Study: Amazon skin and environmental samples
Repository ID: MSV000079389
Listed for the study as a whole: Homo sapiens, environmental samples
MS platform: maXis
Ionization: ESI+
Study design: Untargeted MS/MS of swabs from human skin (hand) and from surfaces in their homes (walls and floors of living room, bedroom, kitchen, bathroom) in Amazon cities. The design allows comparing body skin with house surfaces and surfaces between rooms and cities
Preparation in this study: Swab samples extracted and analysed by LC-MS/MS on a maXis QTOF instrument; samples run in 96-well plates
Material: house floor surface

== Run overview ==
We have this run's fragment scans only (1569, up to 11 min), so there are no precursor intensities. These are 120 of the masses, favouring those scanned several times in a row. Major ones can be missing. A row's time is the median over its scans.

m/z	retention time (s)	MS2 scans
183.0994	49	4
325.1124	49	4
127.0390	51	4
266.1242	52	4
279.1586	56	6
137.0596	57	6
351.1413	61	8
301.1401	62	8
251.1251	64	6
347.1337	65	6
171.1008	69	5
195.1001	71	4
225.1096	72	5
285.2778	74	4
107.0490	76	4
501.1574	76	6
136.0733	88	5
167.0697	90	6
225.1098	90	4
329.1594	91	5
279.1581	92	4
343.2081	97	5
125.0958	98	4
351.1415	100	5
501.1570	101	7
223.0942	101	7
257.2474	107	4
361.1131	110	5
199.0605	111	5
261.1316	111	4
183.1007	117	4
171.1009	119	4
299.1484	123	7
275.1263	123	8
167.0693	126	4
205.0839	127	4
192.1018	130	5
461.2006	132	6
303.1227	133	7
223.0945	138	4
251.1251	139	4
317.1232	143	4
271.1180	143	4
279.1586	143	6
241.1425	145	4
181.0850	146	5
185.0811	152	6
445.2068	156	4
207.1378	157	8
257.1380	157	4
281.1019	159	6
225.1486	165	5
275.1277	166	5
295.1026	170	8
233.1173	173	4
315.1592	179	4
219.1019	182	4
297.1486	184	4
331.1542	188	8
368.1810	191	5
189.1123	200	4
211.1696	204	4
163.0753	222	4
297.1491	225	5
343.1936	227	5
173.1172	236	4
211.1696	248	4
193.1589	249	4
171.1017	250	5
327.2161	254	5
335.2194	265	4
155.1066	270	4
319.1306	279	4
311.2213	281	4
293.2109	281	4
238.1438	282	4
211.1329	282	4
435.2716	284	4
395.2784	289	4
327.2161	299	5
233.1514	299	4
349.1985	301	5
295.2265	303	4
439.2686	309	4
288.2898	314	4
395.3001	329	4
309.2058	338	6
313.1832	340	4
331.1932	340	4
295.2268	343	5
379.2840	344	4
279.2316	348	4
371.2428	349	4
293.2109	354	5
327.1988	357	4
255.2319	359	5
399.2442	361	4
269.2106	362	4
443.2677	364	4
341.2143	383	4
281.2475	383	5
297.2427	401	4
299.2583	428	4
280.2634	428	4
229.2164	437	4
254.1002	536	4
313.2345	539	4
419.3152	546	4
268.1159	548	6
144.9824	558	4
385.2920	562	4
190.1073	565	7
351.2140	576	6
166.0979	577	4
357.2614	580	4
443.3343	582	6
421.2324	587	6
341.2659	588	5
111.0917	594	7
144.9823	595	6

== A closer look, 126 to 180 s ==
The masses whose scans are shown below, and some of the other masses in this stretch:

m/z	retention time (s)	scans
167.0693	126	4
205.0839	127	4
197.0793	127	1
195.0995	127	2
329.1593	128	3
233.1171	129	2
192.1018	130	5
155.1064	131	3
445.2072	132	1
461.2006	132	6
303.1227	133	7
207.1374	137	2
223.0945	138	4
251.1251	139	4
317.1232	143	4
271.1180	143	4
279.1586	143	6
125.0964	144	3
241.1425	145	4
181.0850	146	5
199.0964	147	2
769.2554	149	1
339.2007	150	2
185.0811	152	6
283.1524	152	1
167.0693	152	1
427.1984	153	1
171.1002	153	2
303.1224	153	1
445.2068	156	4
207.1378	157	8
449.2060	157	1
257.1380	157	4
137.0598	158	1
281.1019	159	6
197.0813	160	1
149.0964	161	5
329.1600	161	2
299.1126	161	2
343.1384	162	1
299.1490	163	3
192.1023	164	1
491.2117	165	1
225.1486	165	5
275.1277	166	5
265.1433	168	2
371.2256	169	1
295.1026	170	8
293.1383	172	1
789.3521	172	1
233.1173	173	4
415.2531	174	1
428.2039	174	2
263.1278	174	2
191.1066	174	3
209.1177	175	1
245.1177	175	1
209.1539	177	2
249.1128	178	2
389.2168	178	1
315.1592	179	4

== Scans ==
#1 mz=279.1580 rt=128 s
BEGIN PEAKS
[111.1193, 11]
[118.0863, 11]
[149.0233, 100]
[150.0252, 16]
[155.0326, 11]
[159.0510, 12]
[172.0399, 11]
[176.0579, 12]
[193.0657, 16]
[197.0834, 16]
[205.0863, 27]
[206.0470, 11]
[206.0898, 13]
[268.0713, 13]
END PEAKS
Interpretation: Tentatively Dibutyl phthalate, CCCCOC(=O)c1ccccc1C(=O)OCCCC or a related isomer (C16H22O4, [M+H]+). Much of the strong signal is not assigned to this ion.

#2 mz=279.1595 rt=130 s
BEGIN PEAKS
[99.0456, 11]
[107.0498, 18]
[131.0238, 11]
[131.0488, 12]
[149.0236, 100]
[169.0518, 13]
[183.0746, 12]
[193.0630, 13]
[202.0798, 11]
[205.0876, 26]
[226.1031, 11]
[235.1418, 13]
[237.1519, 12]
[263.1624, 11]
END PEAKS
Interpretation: C16H23O4+; most likely C16H22O4 as [M+H]+. No structure assigned.

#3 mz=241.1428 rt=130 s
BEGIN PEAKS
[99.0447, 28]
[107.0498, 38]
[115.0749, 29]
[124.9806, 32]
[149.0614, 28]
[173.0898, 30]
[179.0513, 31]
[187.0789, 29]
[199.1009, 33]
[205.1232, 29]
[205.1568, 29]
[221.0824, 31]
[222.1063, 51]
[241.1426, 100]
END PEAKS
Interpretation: Ion formula probably C13H21O4+. This scan alone may not settle the call. Much of the strong signal is not assigned to this ion.

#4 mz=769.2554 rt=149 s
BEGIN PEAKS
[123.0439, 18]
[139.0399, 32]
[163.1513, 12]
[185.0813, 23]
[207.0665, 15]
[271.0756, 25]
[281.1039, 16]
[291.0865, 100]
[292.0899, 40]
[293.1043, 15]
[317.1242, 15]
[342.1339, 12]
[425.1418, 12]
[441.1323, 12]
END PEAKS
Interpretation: Ion formula probably C35H45O19+.
Peak assignments:
- 425.1418 C20H25O10+
- 317.1242 C14H21O8+
- 291.0865 C15H15O6+
- 281.1039 C14H17O6+
- 271.0756 C19H11O2+
- 207.0665 C11H11O4+
- 185.0813 C9H13O4+
- 139.0399 C7H7O3+
- 123.0439 C7H7O2+

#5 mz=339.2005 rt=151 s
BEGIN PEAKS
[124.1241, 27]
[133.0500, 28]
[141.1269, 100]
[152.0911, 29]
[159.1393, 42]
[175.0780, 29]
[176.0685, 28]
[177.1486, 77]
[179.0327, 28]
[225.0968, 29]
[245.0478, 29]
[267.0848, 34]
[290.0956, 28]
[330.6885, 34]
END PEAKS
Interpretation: Neutral losses: C6H10O5 to 177.1486. No formula scored well. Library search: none.

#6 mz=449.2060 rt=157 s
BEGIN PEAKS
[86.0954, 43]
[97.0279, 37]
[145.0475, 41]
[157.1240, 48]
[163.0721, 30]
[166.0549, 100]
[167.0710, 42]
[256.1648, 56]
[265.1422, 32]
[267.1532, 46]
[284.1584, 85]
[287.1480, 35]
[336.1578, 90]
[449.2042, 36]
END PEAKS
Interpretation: By mass alone: 86.0954 C5H12N+. Commonly read as 86.0954 (leucine or isoleucine immonium), though other structures fit. No formula scored well. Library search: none.

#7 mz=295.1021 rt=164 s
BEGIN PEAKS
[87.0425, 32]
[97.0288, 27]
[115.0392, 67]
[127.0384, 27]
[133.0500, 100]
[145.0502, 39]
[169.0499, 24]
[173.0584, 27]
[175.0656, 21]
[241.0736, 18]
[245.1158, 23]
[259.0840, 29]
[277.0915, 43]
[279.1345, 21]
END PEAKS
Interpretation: Ion formula C11H19O9+; adduct and structure open.

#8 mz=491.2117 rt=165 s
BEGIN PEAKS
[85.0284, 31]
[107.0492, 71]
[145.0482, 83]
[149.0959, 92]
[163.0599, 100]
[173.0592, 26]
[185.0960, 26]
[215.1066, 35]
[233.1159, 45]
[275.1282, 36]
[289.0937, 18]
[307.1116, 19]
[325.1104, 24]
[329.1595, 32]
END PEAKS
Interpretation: C22H35O12+; most likely C22H34O12 as [M+H]+. No structure assigned.
Peak assignments:
- 329.1595 C16H25O7+
- 289.0937 C12H17O8+
- 233.1159 C14H17O3+
- 215.1066 C14H15O2+
- 185.0960 C13H13O+
- 173.0592 C11H9O2+
- 163.0599 C6H11O5+
- 149.0959 C10H13O+
- 107.0492 C7H7O+
- 85.0284 C4H5O2+
Possible structures for C22H34O12 [M+H]+ (probability):
- 0.12 CC(CCc1ccc(O)cc1)OC1OC(COC2OC(CO)C(O)C(O)C2O)C(O)C(O)C1O (in silico)
- 0.88 other

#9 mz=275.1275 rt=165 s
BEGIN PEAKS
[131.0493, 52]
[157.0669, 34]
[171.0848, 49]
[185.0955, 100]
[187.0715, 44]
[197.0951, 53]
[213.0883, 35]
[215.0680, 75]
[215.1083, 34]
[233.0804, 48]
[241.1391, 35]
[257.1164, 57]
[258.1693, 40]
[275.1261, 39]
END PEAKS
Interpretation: Ion formula C16H19O4+; adduct and structure open. Much of the strong signal is not assigned to this ion.

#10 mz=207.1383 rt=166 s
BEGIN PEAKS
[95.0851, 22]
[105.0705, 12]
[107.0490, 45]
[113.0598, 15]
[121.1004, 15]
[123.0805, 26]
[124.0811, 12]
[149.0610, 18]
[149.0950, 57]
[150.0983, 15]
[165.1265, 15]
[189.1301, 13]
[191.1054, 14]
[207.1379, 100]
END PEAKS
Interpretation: Ion formula C13H19O2+; adduct and structure open.

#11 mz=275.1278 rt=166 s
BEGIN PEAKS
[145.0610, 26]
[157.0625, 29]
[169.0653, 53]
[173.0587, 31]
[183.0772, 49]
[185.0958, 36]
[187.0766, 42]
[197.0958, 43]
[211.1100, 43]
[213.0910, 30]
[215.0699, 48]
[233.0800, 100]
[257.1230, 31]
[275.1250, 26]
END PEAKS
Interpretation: C16H19O4+; most likely C16H18O4 as [M+H]+. No structure assigned.

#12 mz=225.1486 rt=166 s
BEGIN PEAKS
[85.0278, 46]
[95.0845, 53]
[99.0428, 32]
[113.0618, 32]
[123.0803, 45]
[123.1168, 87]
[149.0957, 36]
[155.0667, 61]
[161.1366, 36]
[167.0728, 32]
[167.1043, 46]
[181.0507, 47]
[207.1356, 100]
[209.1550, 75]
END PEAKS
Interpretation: Ion formula C13H21O3+; adduct and structure open.

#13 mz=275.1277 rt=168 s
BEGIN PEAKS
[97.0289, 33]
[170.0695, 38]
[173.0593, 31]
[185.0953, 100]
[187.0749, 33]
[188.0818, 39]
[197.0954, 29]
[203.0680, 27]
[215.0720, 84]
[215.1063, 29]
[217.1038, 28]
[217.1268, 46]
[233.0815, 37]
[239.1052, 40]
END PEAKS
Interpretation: Neutral losses: 2 H2O to 239.1052, C3H6 to 233.0815, C2H4O2 to 215.1063. By mass alone: 97.0289 C5H5O2+. No formula scored well. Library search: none.

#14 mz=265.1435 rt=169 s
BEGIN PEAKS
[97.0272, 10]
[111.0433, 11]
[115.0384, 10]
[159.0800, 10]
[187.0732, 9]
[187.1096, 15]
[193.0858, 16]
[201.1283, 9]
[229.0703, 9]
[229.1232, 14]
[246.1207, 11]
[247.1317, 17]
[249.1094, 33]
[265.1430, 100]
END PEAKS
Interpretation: C15H21O4+; most likely C15H20O4 as [M+H]+. No structure assigned.

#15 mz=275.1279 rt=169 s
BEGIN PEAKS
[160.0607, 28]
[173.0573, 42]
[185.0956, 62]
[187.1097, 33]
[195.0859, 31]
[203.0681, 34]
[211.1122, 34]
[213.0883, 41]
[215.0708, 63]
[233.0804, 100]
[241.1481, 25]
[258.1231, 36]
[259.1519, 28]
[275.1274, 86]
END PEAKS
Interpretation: Ion formula C16H19O4+; adduct and structure open.

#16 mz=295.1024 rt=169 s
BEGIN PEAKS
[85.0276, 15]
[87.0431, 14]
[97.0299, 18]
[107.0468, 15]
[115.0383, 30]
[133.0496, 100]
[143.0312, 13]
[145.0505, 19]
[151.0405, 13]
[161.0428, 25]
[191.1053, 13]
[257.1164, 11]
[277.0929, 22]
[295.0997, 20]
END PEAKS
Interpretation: Ion formula probably C11H19O9+.
Peak assignments:
- 295.0997 precursor
- 277.0929 C11H17O8+ (loss of H2O)
- 145.0505 C6H9O4+
- 133.0496 C5H9O4+
- 115.0383 C5H7O3+
- 87.0431 C4H7O2+
- 85.0276 C4H5O2+

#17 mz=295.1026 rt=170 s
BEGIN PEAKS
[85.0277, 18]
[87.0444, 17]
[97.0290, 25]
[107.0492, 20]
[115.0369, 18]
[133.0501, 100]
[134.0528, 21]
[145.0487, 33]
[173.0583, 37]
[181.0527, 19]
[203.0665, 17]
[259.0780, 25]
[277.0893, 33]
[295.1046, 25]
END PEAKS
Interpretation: Ion formula C11H19O9+; adduct and structure open.

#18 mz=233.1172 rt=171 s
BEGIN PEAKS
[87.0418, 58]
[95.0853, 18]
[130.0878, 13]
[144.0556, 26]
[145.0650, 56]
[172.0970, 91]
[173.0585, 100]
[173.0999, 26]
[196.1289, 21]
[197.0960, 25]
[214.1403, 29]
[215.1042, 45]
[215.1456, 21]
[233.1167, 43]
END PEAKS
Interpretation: Ion formula C14H17O3+; adduct and structure open.

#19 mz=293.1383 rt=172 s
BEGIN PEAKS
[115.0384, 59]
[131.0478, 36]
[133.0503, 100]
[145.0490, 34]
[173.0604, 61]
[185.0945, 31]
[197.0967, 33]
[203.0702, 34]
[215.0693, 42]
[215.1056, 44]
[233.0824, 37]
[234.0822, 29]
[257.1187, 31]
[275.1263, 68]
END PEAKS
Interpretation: Ion formula C16H21O5+; adduct and structure open.
Peak assignments:
- 275.1263 C16H19O4+ (loss of H2O)
- 257.1187 C16H17O3+ (loss of 2 H2O)
- 233.0824 C13H13O4+ (loss of C3H8O)
- 215.1056 C14H15O2+ (loss of C2H6O3)
- 215.0693 C13H11O3+
- 203.0702 C12H11O3+ (loss of C4H10O2)
- 197.0967 C14H13O+
- 173.0604 C11H9O2+
- 145.0490 C6H9O4+
- 133.0503 C5H9O4+
- 115.0384 C5H7O3+

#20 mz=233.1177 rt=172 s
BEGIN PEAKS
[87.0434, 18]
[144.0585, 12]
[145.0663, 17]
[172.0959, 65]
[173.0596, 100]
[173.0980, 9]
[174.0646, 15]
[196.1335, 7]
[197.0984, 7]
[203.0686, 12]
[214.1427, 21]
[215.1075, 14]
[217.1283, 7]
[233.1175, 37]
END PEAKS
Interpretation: Ion formula C14H17O3+; adduct and structure open.

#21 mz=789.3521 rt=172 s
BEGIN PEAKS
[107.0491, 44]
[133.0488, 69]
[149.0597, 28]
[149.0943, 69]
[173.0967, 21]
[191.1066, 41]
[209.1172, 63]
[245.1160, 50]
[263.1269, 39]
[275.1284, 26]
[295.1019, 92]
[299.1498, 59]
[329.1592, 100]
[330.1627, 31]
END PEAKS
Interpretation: No formula scored well. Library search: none.

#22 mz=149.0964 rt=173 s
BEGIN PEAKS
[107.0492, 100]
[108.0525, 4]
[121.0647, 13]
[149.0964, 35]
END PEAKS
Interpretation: Ion formula C10H13O+; adduct and structure open.
Peak assignments:
- 149.0964 precursor
- 121.0647 C8H9O+ (loss of C2H4)
- 107.0492 C7H7O+ (loss of C3H6)

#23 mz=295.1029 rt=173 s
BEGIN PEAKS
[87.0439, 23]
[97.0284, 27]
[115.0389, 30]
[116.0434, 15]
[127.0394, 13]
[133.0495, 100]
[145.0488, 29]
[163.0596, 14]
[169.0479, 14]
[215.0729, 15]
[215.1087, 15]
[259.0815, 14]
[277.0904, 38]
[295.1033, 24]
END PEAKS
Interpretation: C11H19O9+; most likely C11H18O9 as [M+H]+. No structure assigned.
Peak assignments:
- 295.1033 precursor
- 277.0904 C11H17O8+ (loss of H2O)
- 259.0815 C11H15O7+ (loss of 2 H2O)
- 163.0596 C6H11O5+
- 145.0488 C6H9O4+
- 133.0495 C5H9O4+
- 127.0394 C6H7O3+
- 115.0389 C5H7O3+
- 97.0284 C5H5O2+
- 87.0439 C4H7O2+

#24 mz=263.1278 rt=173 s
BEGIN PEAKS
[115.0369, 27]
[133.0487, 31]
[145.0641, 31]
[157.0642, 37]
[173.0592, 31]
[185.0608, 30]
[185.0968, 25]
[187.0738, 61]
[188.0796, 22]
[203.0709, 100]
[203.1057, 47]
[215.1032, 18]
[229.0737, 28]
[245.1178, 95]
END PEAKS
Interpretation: C15H19O4+; most likely C15H18O4 as [M+H]+. No structure assigned.
Peak assignments:
- 245.1178 C15H17O3+ (loss of H2O)
- 203.1057 C13H15O2+ (loss of C2H4O2)
- 203.0709 C12H11O3+ (loss of C3H8O)
- 185.0968 C13H13O+ (loss of C2H6O3)
- 185.0608 C12H9O2+
- 173.0592 C11H9O2+ (loss of C4H10O2)
- 157.0642 C11H9O+
- 145.0641 C10H9O+
- 133.0487 C5H9O4+

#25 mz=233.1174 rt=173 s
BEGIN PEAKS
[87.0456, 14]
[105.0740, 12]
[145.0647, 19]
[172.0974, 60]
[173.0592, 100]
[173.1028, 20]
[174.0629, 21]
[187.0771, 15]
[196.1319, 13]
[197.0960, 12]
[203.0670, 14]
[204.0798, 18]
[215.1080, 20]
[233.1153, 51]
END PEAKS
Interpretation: Neutral losses: 2 H2O to 197.0960. No formula scored well. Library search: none.

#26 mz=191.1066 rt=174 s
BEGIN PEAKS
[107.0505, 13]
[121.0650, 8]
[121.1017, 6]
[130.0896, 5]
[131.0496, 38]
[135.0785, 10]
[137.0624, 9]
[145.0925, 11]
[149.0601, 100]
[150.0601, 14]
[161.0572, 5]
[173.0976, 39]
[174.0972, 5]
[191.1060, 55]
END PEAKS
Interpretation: Ion formula C12H15O2+; adduct and structure open. This scan alone may not settle the call.
Peak assignments:
- 191.1060 precursor
- 149.0601 C9H9O2+ (loss of C3H6)
- 131.0496 C9H7O+ (loss of C3H8O)
- 121.1017 C9H13+ (loss of C3H2O2)
- 121.0650 C8H9O+ (loss of C4H6O)

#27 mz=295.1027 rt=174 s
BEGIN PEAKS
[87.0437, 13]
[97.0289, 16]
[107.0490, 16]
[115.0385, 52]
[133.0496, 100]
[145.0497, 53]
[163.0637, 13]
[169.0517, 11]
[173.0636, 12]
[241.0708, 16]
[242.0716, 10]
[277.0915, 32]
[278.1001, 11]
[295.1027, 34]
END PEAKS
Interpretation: C11H19O9+; most likely C11H18O9 as [M+H]+. No structure assigned.
Peak assignments:
- 295.1027 precursor
- 277.0915 C11H17O8+ (loss of H2O)
- 241.0708 C11H13O6+ (loss of 3 H2O)
- 145.0497 C6H9O4+
- 133.0496 C5H9O4+
- 115.0385 C5H7O3+
- 107.0490 C7H7O+
- 97.0289 C5H5O2+
- 87.0437 C4H7O2+

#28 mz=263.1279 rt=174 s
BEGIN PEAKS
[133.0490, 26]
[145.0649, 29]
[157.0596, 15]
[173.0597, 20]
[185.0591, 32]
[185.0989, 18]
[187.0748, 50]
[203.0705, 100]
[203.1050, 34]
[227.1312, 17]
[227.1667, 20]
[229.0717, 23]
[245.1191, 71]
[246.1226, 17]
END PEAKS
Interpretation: C15H19O4+; most likely C15H18O4 as [M+H]+. No structure assigned.

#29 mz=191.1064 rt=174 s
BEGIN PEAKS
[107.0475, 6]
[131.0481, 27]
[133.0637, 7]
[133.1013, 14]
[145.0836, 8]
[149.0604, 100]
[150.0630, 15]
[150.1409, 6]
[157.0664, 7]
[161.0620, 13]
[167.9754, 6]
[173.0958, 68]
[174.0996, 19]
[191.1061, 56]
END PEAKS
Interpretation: Ion formula C12H15O2+; adduct and structure open.
Peak assignments:
- 191.1061 precursor
- 173.0958 C12H13O+ (loss of H2O)
- 149.0604 C9H9O2+ (loss of C3H6)
- 133.1013 C10H13+ (loss of C2H2O2)
- 131.0481 C9H7O+ (loss of C3H8O)

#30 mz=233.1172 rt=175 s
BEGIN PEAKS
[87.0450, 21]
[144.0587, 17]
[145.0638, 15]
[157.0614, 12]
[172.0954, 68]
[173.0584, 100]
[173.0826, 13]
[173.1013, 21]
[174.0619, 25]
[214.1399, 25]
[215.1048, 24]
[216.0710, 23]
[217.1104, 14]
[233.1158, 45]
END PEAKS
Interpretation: By mass alone: 87.0450 C4H7O2+. No formula scored well. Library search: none.

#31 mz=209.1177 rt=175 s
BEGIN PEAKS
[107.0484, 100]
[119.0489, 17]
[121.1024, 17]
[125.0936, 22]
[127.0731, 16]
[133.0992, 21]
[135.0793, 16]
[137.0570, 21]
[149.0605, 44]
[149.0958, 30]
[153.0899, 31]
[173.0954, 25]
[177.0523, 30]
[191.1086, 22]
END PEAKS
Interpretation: C12H17O3+; most likely C12H16O3 as [M+H]+. No structure assigned.

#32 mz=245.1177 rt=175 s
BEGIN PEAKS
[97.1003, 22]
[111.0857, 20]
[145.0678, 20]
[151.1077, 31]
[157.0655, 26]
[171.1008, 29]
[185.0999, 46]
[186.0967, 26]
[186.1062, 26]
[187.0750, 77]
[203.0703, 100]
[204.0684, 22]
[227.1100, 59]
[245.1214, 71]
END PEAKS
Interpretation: Neutral losses: C3H6 to 203.0703. By mass alone: 151.1077 C5H15N2O3+, 97.1003 C7H13+. No formula scored well. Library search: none.

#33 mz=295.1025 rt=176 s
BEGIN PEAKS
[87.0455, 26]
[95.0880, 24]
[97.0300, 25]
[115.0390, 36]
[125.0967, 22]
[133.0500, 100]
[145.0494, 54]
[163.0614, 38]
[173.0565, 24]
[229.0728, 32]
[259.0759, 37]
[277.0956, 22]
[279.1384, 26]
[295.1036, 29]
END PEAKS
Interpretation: Ion formula probably C11H19O9+.

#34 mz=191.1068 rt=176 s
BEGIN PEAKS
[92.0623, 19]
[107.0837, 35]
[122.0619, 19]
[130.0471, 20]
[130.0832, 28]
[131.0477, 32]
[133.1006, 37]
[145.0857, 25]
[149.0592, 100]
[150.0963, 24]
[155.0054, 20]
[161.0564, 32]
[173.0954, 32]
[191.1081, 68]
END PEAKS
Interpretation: Elutes with scan 31, and the two masses fit one molecule, C12H16O3, as [M+H]+ there and [M+H-H2O]+ here. The ion is then C12H15O2+.

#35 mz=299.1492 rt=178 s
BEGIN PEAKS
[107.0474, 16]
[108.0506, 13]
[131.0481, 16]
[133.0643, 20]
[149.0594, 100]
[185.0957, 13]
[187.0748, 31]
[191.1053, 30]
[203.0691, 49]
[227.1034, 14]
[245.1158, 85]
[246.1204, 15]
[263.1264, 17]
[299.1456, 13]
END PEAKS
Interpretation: Ion formula probably C15H23O6+.
Peak assignments:
- 299.1456 precursor
- 263.1264 C15H19O4+ (loss of 2 H2O)
- 245.1158 C15H17O3+ (loss of 3 H2O)
- 203.0691 C12H11O3+
- 187.0748 C12H11O2+
- 185.0957 C13H13O+
- 149.0594 C9H9O2+
- 133.0643 C9H9O+
- 131.0481 C9H7O+
Possible structures for C15H22O6 [M+H]+ (probability):
- 0.09 Hydroheptilidic-acid, CC(C)C1CCC2(O)COC(=O)C2C1C=C(CO)C(=O)O
- 0.05 C=C(C(=O)O)C(O)C1C(C(C)C)CCC2(O)COC(=O)C12
- 0.86 other

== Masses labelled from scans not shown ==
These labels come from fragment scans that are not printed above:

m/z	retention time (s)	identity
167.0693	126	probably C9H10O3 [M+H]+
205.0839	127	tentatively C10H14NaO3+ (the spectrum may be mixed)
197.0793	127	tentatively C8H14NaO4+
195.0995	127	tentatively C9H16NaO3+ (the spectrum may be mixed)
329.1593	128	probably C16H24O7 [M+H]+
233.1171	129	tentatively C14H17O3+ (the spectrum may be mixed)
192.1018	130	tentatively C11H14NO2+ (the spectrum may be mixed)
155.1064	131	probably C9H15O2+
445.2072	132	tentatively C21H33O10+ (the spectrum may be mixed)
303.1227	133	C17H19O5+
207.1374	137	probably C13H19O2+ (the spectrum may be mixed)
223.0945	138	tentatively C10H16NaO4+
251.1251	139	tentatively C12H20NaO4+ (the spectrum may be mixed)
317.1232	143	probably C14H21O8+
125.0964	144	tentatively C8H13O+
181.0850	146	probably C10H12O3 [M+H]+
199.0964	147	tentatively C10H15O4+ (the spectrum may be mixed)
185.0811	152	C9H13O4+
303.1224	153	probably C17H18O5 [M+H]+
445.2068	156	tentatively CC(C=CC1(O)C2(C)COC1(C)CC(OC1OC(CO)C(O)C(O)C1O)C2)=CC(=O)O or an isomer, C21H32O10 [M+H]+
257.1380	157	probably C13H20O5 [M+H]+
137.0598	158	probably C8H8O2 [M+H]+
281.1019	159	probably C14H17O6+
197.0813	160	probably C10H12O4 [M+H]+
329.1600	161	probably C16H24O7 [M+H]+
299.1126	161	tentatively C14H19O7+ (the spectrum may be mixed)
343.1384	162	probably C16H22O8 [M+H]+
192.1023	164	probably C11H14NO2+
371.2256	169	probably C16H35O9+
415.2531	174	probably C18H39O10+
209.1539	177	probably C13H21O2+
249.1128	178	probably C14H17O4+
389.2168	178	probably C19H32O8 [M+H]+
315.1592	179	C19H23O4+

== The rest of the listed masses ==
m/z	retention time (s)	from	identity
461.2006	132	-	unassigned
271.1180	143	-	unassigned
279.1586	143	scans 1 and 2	tentatively Dibutyl phthalate or an isomer, C16H22O4 [M+H]+ (the spectrum may be mixed), usually a lab contaminant
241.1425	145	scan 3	tentatively C13H21O4+ (the spectrum may be mixed)
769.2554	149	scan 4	tentatively C35H45O19+
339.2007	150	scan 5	unassigned
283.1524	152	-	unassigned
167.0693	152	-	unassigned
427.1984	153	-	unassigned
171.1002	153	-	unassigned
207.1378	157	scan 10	probably C13H19O2+
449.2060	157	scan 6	unassigned
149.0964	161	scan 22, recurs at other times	C10H13O+ (perhaps background, or a peak's tail)
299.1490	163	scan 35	tentatively C15H23O6+
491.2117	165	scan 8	probably C22H34O12 [M+H]+
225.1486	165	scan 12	probably C13H21O3+
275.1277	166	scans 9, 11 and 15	probably C16H18O4 [M+H]+
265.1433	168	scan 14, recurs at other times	probably C15H20O4 [M+H]+ (perhaps background, or a peak's tail)
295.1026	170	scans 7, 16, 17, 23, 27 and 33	probably C11H18O9 [M+H]+
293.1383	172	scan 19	C16H21O5+
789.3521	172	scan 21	unassigned
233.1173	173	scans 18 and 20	probably C14H17O3+
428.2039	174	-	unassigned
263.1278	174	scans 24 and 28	probably C15H18O4 [M+H]+
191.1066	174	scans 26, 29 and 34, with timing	probably [M+H-H2O]+ of the molecule that gives 209.1177 (C12H16O3)
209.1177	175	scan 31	probably C12H16O3 [M+H]+
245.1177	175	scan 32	unassigned

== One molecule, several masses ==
- At 175 s, 2 masses probably come from one molecule, C12H16O3: 209.1177 [M+H]+ and 191.1066 [M+H-H2O]+.